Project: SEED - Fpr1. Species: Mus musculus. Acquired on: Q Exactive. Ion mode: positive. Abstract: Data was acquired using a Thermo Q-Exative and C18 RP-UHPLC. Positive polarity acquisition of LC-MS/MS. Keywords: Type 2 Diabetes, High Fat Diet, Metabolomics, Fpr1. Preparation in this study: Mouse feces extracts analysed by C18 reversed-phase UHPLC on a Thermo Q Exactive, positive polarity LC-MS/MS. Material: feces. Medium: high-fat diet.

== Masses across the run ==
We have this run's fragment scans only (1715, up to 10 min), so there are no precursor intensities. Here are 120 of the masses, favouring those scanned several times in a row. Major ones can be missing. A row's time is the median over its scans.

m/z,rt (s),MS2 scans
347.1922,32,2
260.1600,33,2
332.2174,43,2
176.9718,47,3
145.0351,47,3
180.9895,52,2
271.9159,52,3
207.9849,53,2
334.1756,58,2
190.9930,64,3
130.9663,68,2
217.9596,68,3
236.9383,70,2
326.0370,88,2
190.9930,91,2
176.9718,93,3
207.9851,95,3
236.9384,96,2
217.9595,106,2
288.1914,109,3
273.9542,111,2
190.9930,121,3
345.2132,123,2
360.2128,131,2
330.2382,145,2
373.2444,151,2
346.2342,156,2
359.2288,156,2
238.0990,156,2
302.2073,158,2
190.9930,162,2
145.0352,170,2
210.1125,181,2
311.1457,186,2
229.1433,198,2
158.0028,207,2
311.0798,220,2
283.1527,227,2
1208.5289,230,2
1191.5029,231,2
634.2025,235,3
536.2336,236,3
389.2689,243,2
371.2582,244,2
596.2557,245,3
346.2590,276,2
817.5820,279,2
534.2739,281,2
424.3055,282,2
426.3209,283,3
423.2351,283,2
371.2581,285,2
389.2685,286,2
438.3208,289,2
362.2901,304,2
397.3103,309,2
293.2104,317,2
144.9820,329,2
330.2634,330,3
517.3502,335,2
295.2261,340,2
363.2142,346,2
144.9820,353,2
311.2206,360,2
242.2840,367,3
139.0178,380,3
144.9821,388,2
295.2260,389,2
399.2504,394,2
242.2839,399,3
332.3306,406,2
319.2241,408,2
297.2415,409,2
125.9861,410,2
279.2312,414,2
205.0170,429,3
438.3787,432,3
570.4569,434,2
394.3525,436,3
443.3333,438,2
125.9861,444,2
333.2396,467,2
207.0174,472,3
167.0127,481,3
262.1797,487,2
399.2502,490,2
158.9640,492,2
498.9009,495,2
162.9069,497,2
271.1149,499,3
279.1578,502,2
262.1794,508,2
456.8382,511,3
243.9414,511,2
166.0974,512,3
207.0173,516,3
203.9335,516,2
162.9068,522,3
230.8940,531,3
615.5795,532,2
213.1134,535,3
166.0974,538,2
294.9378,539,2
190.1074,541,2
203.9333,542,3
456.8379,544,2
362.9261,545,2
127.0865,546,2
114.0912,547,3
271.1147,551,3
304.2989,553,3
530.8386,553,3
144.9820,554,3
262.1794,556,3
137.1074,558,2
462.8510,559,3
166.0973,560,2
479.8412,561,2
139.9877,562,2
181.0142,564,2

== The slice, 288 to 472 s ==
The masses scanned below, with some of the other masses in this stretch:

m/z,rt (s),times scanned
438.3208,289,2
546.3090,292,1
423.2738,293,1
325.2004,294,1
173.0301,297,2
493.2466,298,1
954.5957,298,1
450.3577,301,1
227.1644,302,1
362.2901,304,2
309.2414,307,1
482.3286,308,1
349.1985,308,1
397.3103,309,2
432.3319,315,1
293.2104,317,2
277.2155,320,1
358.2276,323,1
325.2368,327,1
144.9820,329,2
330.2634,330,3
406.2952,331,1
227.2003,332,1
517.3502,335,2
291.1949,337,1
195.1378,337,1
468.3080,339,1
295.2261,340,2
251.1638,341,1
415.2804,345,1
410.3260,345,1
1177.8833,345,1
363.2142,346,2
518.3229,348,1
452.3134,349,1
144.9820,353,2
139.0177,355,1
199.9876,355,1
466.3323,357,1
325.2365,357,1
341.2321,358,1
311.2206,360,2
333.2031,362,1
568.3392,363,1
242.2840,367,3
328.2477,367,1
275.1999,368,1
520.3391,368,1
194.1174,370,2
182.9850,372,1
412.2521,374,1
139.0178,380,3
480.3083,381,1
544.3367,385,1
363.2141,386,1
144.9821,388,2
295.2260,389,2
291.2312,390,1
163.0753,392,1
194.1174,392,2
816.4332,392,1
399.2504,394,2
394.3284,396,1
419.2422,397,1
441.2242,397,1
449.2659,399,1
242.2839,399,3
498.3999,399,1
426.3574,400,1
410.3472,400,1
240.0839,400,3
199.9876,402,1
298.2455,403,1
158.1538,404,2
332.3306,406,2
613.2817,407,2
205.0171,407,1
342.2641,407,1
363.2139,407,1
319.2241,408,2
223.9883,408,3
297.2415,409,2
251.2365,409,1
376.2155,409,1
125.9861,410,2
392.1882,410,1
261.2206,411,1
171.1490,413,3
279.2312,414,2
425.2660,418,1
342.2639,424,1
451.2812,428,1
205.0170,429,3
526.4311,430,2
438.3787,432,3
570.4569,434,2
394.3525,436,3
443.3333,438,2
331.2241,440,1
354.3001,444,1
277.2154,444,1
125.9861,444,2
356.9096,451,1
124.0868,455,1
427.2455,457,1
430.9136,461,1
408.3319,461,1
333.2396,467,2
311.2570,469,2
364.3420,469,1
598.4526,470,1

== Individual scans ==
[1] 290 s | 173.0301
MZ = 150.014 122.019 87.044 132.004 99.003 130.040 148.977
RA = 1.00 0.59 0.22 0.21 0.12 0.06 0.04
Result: No confident match or formula.

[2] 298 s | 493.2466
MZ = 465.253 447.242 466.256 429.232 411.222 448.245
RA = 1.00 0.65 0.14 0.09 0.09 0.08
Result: Formula candidates: C24H37N4O5S+ 0.13. Mass differences fit CO to 465.253, CH2O2 to 447.242.

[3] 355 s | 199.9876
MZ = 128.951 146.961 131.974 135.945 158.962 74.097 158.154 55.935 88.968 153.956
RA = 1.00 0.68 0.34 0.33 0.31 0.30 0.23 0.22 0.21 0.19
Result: Reads as inorganic or metal-containing ion. (p = 0.80)

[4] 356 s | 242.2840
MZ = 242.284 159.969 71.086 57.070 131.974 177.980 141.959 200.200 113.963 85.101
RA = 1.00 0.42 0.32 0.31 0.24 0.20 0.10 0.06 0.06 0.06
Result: Composition C16H36N+; not identified further.

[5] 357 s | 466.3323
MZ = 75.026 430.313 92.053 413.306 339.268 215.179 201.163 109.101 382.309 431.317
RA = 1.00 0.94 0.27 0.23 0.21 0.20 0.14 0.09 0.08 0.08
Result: [M+H]+ of C27H47NO3S; a weak lead is CSCCNC(=O)CCC(C)C1CCC2C3CCC4CC(O)CCC4(C)C3CC(O)C12C or something close to it. (p = 0.52).
Assigned peaks:
75.026 C3H7S+
92.053 C3H10NS+
109.101 C8H13+
201.163 C15H21+
215.179 C16H23+
339.268 C24H35O+
382.309 C26H40NO+
430.313 C27H44NOS+
Structure candidates for C27H47NO3S [M+H]+, most likely first:
CSCCNC(=O)CCC(C)C1CCC2C3CCC4CC(O)CCC4(C)C3CC(O)C12C, p=0.43
CSCCNC(=O)CCC(C)C1CCC2C3C(O)CC4CC(O)CCC4(C)C3CCC12C, p=0.19
not listed, p=0.38

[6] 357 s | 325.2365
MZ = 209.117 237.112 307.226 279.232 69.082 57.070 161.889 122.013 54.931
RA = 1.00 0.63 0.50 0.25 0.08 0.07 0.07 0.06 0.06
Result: Tentative composition C19H33O4+. (p = 0.68).
Assigned peaks:
57.070 C4H9+
209.117 C12H17O3+
279.232 C18H31O2+
307.226 C19H31O3+

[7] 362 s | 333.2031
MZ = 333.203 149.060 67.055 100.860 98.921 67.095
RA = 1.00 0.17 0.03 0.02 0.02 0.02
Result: Tentative composition C18H30NaO4+. Another ion of the same compound would help confirm this. (p = 0.69).
Assigned peaks:
67.055 C5H7+
149.060 C9H9O2+
333.203 C18H30NaO4+ (precursor)

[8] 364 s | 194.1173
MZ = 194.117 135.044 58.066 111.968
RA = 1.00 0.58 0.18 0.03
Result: [M]+ of C11H16NO2; best candidate, uncertain: (4-carboxyphenyl)methyl-trimethylazanium, C[N+](C)(C)Cc1ccc(C(=O)O)cc1. (p = 0.58).
Assigned peaks:
58.066 C3H8N+
135.044 C8H7O2+
194.117 C11H16NO2+ (precursor)
Structure candidates for C11H16NO2 [M]+, most likely first:
(4-carboxyphenyl)methyl-trimethylazanium, C[N+](C)(C)Cc1ccc(C(=O)O)cc1, p=0.58
(3-carboxyphenyl)methyl-trimethylazanium, C[N+](C)(C)Cc1cccc(C(=O)O)c1, p=0.06
not listed, p=0.36

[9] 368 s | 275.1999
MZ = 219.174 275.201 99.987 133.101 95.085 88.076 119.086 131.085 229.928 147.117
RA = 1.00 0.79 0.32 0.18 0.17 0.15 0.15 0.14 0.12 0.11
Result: Composition C18H27O2+; not identified further. This scan alone may not settle the call. (p = 0.95).
Assigned peaks:
95.085 C7H11+
119.086 C9H11+
131.085 C10H11+
133.101 C10H13+
147.117 C11H15+
219.174 C15H23O+
275.201 C18H27O2+ (precursor)

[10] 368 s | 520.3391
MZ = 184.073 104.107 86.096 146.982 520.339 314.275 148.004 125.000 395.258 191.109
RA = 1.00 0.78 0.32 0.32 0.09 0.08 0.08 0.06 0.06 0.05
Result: A weak lead: LPC 18:2, C26H50NO7P, [M+H]+. (p = 0.52).
Assigned peaks:
86.096 C5H12N+
104.107 C5H14NO+
125.000 C2H6O4P+
184.073 C5H15NO4P+
520.339 C26H51NO7P+ (precursor)

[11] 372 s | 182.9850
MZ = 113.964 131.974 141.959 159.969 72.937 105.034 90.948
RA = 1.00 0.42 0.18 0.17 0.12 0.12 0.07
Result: Reads as inorganic or metal-containing ion. (p = 0.80)

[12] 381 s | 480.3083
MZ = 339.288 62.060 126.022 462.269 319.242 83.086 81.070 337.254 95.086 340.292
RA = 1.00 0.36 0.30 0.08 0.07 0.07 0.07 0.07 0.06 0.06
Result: Level 3: LPE 18:1 | C23H46NO7P | [M+H]+.
Assigned peaks:
62.060 C2H8NO+
81.070 C6H9+
83.086 C6H11+
95.086 C7H11+
339.288 C21H39O3+

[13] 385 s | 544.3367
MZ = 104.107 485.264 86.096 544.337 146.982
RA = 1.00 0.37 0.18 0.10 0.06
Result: Lipid LPC 18:1 (C26H52NO7P, [M+Na]+), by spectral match.
Assigned peaks:
86.096 C5H12N+
104.107 C5H14NO+
146.982 C2H5NaO4P+
485.264 C23H43NaO7P+
544.337 C26H52NNaO7P+ (precursor)

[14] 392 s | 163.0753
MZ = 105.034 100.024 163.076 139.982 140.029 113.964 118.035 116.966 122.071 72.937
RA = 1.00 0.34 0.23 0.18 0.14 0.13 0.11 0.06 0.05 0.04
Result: Composition C10H11O2+; not identified further. (p = 0.94).
Assigned peaks:
105.034 C7H5O+
163.076 C10H11O2+ (precursor)
Structure candidates, most likely first:
3-hydroxypropyl benzoate, O=C(OCCCO)c1ccccc1 as [M+H-H2O]+, p=0.05
Benzoylacetone, CC(=O)CC(=O)c1ccccc1 as [M+H]+, p=0.05
Allyl benzoate, C=CCOC(=O)c1ccccc1 as [M+H]+, p=0.04
not listed, p=0.86

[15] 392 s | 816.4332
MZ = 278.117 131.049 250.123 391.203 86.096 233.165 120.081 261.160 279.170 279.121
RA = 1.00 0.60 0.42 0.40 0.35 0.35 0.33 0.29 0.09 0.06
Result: C48H58N5O7+; most likely C48H57N5O7 as [M+H]+. No structure assigned. (p = 0.96). Class: Carboxylic acids and derivatives.
Assigned peaks:
86.096 C5H12N+
120.081 C8H10N+
131.049 C9H7O+
233.165 C14H21N2O+
250.123 C17H16NO+
261.160 C15H21N2O2+
278.117 C18H16NO2+
279.170 C15H23N2O3+
391.203 C24H27N2O3+
Structure candidates for C48H57N5O7 [M+H]+, most likely first:
CC(C)CC(NC(=O)C(Cc1ccccc1)NC(=O)C(CC(C)C)NC(=O)C(Cc1ccccc1)NC(=O)C=Cc1ccccc1)C(=O)NC(Cc1ccccc1)C(=O)O (in silico), p=0.18
not listed, p=0.82

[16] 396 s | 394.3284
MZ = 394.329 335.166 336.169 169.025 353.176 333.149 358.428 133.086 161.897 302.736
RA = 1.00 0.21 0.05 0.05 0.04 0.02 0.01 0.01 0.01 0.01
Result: Composition C22H45NNaO3+; not identified further. Another ion of the same compound would help confirm this.

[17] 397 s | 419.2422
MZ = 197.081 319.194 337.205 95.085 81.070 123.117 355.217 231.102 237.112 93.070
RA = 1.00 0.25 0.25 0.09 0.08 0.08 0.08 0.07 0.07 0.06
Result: C24H35O6+; most likely C24H34O6 as [M+H]+. No structure assigned. (p = 0.81).
Assigned peaks:
81.070 C6H9+
93.070 C7H9+
95.085 C7H11+
123.117 C9H15+
197.081 C10H13O4+
231.102 C14H15O3+
237.112 C13H17O4+
Structure candidates for C24H34O6 [M+H]+, most likely first:
COC1=C(OC)C(=O)C(CC=C(C)CCC=C(C)CCCC(C)C(=O)O)=C(C)C1=O (in silico), p=0.11
not listed, p=0.89

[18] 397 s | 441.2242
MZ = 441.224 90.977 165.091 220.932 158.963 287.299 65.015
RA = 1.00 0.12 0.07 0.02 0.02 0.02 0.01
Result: Comes out with scan 17, and together they fit one molecule, C24H34O6, as [M+H]+ there and [M+Na]+ here. The ion is then C24H34NaO6+.

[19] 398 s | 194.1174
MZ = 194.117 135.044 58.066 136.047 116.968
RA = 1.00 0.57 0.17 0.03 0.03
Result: [M]+ of C11H16NO2; best candidate, uncertain: (4-carboxyphenyl)methyl-trimethylazanium, C[N+](C)(C)Cc1ccc(C(=O)O)cc1. (p = 0.58).
Assigned peaks:
58.066 C3H8N+
135.044 C8H7O2+
194.117 C11H16NO2+ (precursor)
Structure candidates for C11H16NO2 [M]+, most likely first:
(4-carboxyphenyl)methyl-trimethylazanium, C[N+](C)(C)Cc1ccc(C(=O)O)cc1, p=0.58
(3-carboxyphenyl)methyl-trimethylazanium, C[N+](C)(C)Cc1cccc(C(=O)O)c1, p=0.06
not listed, p=0.36

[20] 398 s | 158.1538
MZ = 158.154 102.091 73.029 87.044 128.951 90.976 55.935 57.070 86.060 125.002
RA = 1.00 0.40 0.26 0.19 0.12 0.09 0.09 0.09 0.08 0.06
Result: C9H20NO+; most likely C9H19NO as [M+H]+. No structure assigned.

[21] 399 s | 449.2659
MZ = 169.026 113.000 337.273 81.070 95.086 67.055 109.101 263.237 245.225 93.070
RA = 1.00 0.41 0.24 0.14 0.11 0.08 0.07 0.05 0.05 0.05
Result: [M+H]+ of C22H41O7P; a weak lead is CCCCCC=CCC=CCCCCCCCC(=O)OCC(O)COP(=O)(O)OC or something close to it. (p = 0.53).
Assigned peaks:
67.055 C5H7+
81.070 C6H9+
93.070 C7H9+
95.086 C7H11+
109.101 C8H13+
113.000 CH6O4P+
169.026 C4H10O5P+
263.237 C18H31O+
337.273 C21H37O3+

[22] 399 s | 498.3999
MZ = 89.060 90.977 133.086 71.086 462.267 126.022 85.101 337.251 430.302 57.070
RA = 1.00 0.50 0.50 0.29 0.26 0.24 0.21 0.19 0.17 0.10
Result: [M+NH4]+ of C25H52O8; a weak lead is CCCCCCCCCCCOCCOCCOCCOCCOCCOCCOCCO or something close to it. (p = 0.59).
Assigned peaks:
57.070 C4H9+
71.086 C5H11+
85.101 C6H13+
89.060 C4H9O2+
133.086 C6H13O3+

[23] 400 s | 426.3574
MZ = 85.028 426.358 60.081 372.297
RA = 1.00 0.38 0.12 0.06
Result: Composition C25H48NO4+; not identified further. (p = 1.00). Class: Fatty Acyls.
Assigned peaks:
60.081 C3H10N+
85.028 C4H5O2+
426.358 C25H48NO4+ (precursor)

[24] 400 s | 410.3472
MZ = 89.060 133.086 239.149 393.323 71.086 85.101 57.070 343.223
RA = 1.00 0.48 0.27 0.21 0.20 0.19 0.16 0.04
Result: [M+NH4]+ of C21H44O6; a weak lead is 2-[2-[2-[2-(2-undecoxyethoxy)ethoxy]ethoxy]ethoxy]ethanol, CCCCCCCCCCCOCCOCCOCCOCCOCCO or something close to it. (p = 0.58).
Assigned peaks:
57.070 C4H9+
71.086 C5H11+
85.101 C6H13+
239.149 C10H23O6+

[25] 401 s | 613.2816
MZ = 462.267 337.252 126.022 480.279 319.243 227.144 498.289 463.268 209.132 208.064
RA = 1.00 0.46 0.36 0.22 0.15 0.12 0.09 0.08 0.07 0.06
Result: Composition C26H49N2O10S2+; not identified further. (p = 0.99).
Assigned peaks:
126.022 C2H8NO3S+
208.064 C7H14NO4S+
463.268 C22H43N2O4S2+

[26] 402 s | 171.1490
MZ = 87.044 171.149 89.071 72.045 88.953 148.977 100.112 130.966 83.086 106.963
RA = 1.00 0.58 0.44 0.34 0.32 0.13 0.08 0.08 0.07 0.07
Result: C9H19N2O+; most likely C9H18N2O as [M+H]+. No structure assigned. Some main peaks are unassigned, so the spectrum may be mixed.

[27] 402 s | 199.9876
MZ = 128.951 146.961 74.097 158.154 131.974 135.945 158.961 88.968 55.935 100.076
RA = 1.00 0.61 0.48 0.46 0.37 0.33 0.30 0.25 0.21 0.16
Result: Reads as inorganic or metal-containing ion. (p = 0.80)

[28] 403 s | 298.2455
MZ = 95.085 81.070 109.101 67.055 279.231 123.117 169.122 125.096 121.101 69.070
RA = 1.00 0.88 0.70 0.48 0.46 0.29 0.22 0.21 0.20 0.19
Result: Composition C18H33O3+; not identified further. The selected precursor is its M+1 isotope peak. (p = 0.98)

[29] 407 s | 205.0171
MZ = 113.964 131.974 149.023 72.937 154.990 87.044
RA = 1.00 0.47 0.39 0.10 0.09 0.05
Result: Reads as inorganic or metal-containing ion. (p = 0.80)

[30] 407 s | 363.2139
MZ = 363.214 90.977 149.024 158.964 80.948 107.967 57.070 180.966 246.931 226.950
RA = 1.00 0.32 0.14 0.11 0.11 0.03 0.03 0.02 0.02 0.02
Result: Tentative composition C19H32NaO5+. Another ion of the same compound would help confirm this.

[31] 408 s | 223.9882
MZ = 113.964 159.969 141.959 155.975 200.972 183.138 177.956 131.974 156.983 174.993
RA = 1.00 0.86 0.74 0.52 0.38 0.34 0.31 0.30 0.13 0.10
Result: Reads as inorganic or metal-containing ion. (p = 0.80)

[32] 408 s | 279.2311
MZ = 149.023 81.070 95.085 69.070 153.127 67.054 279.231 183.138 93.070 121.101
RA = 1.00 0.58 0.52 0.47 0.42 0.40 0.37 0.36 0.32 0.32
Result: Composition C18H31O2+; not identified further. (p = 1.00). Class: Fatty Acyls.
Assigned peaks:
67.054 C5H7+
69.070 C5H9+
81.070 C6H9+
93.070 C7H9+
95.085 C7H11+
121.101 C9H13+
153.127 C10H17O+
183.138 C11H19O2+
279.231 C18H31O2+ (precursor)

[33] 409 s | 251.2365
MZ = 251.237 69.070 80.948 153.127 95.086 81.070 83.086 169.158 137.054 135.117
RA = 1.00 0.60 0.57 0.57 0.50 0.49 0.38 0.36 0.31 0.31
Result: C17H31O+; most likely C17H30O as [M+H]+. No structure assigned. (p = 0.80). Class: Organooxygen compounds.
Assigned peaks:
69.070 C5H9+
81.070 C6H9+
83.086 C6H11+
95.086 C7H11+
135.117 C10H15+
153.127 C10H17O+
169.158 C11H21O+
251.237 C17H31O+ (precursor)
Structure candidates for C17H30O [M+H]+, most likely first:
CCCCCCCCC(=O)C=CC1CCCCC1 (in silico), p=0.11
not listed, p=0.89

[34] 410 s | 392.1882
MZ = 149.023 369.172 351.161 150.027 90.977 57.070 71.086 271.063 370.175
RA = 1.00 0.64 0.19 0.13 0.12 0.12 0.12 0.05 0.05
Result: Tentative composition C21H30NO4S+. This spectrum alone may not be enough to confirm it. (p = 0.63).
Assigned peaks:
57.070 C4H9+
71.086 C5H11+
149.023 C8H5O3+
351.161 C19H27O4S+

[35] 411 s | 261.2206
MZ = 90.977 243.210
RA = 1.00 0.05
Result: Tentative composition C18H29O+. Another ion of the same compound would help confirm this. Some main peaks are unassigned, so the spectrum may be mixed.

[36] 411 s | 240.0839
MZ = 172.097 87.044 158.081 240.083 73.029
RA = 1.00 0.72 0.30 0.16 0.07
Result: Tentative composition C9H15NNaO5+. Another ion of the same compound would help confirm this. (p = 0.87).
Assigned peaks:
73.029 C3H5O2+
87.044 C4H7O2+
158.081 C7H12NO3+
172.097 C8H14NO3+
240.083 C9H15NNaO5+ (precursor)

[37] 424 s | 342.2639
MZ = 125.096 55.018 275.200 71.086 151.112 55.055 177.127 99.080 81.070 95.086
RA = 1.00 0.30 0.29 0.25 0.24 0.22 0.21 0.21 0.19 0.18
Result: Composition C19H36NO4+; not identified further. (p = 1.00).
Assigned peaks:
55.018 C3H3O+
55.055 C4H7+
71.086 C5H11+
81.070 C6H9+
95.086 C7H11+
99.080 C6H11O+
125.096 C8H13O+
151.112 C10H15O+
177.127 C12H17O+
275.200 C18H27O2+

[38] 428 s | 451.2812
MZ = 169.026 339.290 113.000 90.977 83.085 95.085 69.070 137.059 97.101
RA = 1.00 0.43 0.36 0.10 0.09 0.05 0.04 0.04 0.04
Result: C22H44O7P+; most likely C22H43O7P as [M+H]+. No structure assigned. (p = 0.78).
Assigned peaks:
69.070 C5H9+
83.085 C6H11+
95.085 C7H11+
97.101 C7H13+
113.000 CH6O4P+
137.059 C8H9O2+
169.026 C4H10O5P+
339.290 C21H39O3+
Structure candidates for C22H43O7P [M+H]+, most likely first:
CCCCCCCCC=CCCCCCCCC(=O)OCC(O)COP(=O)(O)OC, p=0.46
CCCCCCCCC=CCCCCCCCC(=O)OC(CO)COP(=O)(O)OC, p=0.08
CCCCCCCCC=CCCCCCCCC(=O)OCC(O)COCP(=O)(O)O, p=0.03
not listed, p=0.43

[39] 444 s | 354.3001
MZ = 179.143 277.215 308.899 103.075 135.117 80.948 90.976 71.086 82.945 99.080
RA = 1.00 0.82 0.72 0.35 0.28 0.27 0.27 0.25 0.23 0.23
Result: Composition C21H40NO3+; not identified further. (p = 0.91).
Assigned peaks:
71.086 C5H11+
99.080 C6H11O+
103.075 C5H11O2+
135.117 C10H15+
179.143 C12H19O+
277.215 C18H29O2+

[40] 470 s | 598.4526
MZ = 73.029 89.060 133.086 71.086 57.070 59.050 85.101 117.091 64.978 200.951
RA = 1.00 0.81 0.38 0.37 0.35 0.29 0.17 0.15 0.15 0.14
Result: C30H64NO10+; most likely C30H60O10 as [M+NH4]+. No structure assigned. (p = 0.95). Class: Carboxylic acids and derivatives.
Assigned peaks:
57.070 C4H9+
59.050 C3H7O+
71.086 C5H11+
73.029 C3H5O2+
85.101 C6H13+
89.060 C4H9O2+
117.091 C6H13O2+
133.086 C6H13O3+
Structure candidates for C30H60O10 [M+NH4]+, most likely first:
CCCCCCCCCCCCCOCCOCCOCCOCCOCCOCCOCCOCCOC=O (in silico), p=0.18
CCCCCCCCCCCCCOCCOCCOCCOCCOCCOCCOCCOCCC(=O)O, p=0.04
not listed, p=0.78

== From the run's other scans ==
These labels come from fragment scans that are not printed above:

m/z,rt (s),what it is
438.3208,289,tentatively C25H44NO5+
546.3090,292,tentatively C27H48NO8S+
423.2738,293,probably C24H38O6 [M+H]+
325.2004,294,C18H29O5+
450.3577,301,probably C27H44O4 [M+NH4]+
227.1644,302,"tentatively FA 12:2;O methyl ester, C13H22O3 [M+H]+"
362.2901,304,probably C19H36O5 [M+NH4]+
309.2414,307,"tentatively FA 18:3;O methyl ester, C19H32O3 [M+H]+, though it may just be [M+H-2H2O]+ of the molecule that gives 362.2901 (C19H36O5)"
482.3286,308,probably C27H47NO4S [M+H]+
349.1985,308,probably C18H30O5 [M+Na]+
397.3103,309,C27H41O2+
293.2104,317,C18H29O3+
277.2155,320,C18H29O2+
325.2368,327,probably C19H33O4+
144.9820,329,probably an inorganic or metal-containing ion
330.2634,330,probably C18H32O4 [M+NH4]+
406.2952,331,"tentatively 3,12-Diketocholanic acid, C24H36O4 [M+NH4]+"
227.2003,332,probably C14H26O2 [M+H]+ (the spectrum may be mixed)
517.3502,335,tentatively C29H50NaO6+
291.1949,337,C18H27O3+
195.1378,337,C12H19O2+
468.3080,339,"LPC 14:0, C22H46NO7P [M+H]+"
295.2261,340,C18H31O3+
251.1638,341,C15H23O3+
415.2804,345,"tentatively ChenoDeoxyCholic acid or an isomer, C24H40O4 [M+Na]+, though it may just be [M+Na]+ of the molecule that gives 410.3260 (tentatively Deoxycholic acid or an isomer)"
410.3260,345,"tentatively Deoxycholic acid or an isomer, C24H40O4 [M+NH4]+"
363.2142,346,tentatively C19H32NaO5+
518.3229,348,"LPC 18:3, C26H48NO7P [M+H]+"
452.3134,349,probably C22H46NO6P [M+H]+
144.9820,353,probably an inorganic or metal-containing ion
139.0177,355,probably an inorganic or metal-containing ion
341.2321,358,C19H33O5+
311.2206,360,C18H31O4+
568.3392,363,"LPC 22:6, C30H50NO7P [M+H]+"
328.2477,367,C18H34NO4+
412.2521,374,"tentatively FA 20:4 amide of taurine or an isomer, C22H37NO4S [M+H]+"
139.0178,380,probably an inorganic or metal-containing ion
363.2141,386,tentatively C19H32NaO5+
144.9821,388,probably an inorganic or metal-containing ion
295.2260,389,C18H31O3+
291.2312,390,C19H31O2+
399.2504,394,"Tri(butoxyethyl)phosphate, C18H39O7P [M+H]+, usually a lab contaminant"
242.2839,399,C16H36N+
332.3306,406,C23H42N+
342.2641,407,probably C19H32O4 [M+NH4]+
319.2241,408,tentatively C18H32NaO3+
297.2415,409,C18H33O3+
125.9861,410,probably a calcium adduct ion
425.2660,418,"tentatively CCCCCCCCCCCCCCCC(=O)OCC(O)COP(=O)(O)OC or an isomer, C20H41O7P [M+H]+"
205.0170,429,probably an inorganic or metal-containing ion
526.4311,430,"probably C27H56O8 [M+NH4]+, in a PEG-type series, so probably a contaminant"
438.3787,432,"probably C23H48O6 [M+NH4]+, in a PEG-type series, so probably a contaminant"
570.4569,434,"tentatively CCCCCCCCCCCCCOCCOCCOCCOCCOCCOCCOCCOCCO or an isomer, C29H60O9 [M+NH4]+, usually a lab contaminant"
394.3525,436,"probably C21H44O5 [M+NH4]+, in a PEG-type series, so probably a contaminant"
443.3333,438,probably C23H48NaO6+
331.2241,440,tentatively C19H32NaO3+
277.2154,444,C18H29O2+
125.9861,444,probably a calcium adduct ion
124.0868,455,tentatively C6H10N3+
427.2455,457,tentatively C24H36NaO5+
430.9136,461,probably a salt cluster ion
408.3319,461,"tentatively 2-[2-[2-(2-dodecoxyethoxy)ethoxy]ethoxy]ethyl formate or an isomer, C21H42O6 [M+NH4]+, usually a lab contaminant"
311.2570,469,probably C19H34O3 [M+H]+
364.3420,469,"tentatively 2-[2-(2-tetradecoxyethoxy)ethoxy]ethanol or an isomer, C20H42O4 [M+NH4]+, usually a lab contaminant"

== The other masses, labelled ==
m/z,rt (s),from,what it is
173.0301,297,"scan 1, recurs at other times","unlabelled (perhaps background, or a peak's tail)"
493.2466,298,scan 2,unlabelled
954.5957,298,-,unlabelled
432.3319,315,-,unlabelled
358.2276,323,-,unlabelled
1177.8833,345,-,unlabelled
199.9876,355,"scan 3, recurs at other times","probably an inorganic or metal-containing ion (perhaps background, or a peak's tail)"
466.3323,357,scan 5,"tentatively CSCCNC(=O)CCC(C)C1CCC2C3CCC4CC(O)CCC4(C)C3CC(O)C12C or an isomer, C27H47NO3S [M+H]+"
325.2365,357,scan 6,tentatively C19H33O4+
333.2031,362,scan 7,tentatively C18H30NaO4+
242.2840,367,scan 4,probably C16H36N+
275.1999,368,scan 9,probably C18H27O2+
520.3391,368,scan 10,"tentatively LPC 18:2, C26H50NO7P [M+H]+"
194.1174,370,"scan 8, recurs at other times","tentatively (4-carboxyphenyl)methyl-trimethylazanium, C11H16NO2 [M]+, usually a lab contaminant (perhaps background, or a peak's tail)"
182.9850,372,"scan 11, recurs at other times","probably an inorganic or metal-containing ion (perhaps background, or a peak's tail)"
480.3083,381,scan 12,"LPE 18:1, C23H46NO7P [M+H]+"
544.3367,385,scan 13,"putatively LPC 18:1, C26H52NO7P [M+Na]+"
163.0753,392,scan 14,C10H11O2+
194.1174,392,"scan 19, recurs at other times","tentatively (4-carboxyphenyl)methyl-trimethylazanium, C11H16NO2 [M]+, usually a lab contaminant (perhaps background, or a peak's tail)"
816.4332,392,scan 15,probably C48H57N5O7 [M+H]+
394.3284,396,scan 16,probably C22H45NNaO3+
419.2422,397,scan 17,probably C24H34O6 [M+H]+
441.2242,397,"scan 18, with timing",probably [M+Na]+ of the molecule that gives 419.2422 (C24H34O6)
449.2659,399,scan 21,"tentatively CCCCCC=CCC=CCCCCCCCC(=O)OCC(O)COP(=O)(O)OC or an isomer, C22H41O7P [M+H]+"
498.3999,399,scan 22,"tentatively CCCCCCCCCCCOCCOCCOCCOCCOCCOCCOCCO or an isomer, C25H52O8 [M+NH4]+, usually a lab contaminant"
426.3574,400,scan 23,C25H48NO4+
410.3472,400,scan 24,"tentatively 2-[2-[2-[2-(2-undecoxyethoxy)ethoxy]ethoxy]ethoxy]ethanol or an isomer, C21H44O6 [M+NH4]+, usually a lab contaminant"
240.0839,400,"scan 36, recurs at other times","tentatively C9H15NNaO5+ (perhaps background, or a peak's tail)"
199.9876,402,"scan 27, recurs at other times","probably an inorganic or metal-containing ion (perhaps background, or a peak's tail)"
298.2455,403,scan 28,perhaps an isotope peak of C18H33O3+
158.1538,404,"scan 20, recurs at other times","probably C9H19NO [M+H]+ (perhaps background, or a peak's tail)"
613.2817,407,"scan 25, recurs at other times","C26H49N2O10S2+ (perhaps background, or a peak's tail)"
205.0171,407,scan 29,probably an inorganic or metal-containing ion
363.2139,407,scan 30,tentatively C19H32NaO5+
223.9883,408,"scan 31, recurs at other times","probably an inorganic or metal-containing ion (perhaps background, or a peak's tail)"
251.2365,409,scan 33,probably C17H30O [M+H]+
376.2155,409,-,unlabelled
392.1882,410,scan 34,tentatively C21H30NO4S+
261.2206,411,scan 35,tentatively C18H29O+ (the spectrum may be mixed)
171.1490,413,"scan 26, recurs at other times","probably C9H18N2O [M+H]+ (the spectrum may be mixed) (perhaps background, or a peak's tail)"
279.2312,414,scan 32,C18H31O2+
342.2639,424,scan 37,C19H36NO4+
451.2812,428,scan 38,probably C22H43O7P [M+H]+
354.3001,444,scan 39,C21H40NO3+
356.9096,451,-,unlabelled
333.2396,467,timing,probably [M+Na]+ of the molecule that gives 311.2570 (C19H34O3)
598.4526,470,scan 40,probably C30H60O10 [M+NH4]+

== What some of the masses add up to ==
- At 397 s, 2 masses probably come from one molecule, C24H34O6: 419.2422 [M+H]+ and 441.2242 [M+Na]+.
- At 469 s, 2 masses probably come from one molecule, C19H34O3: 311.2570 [M+H]+ and 333.2396 [M+Na]+.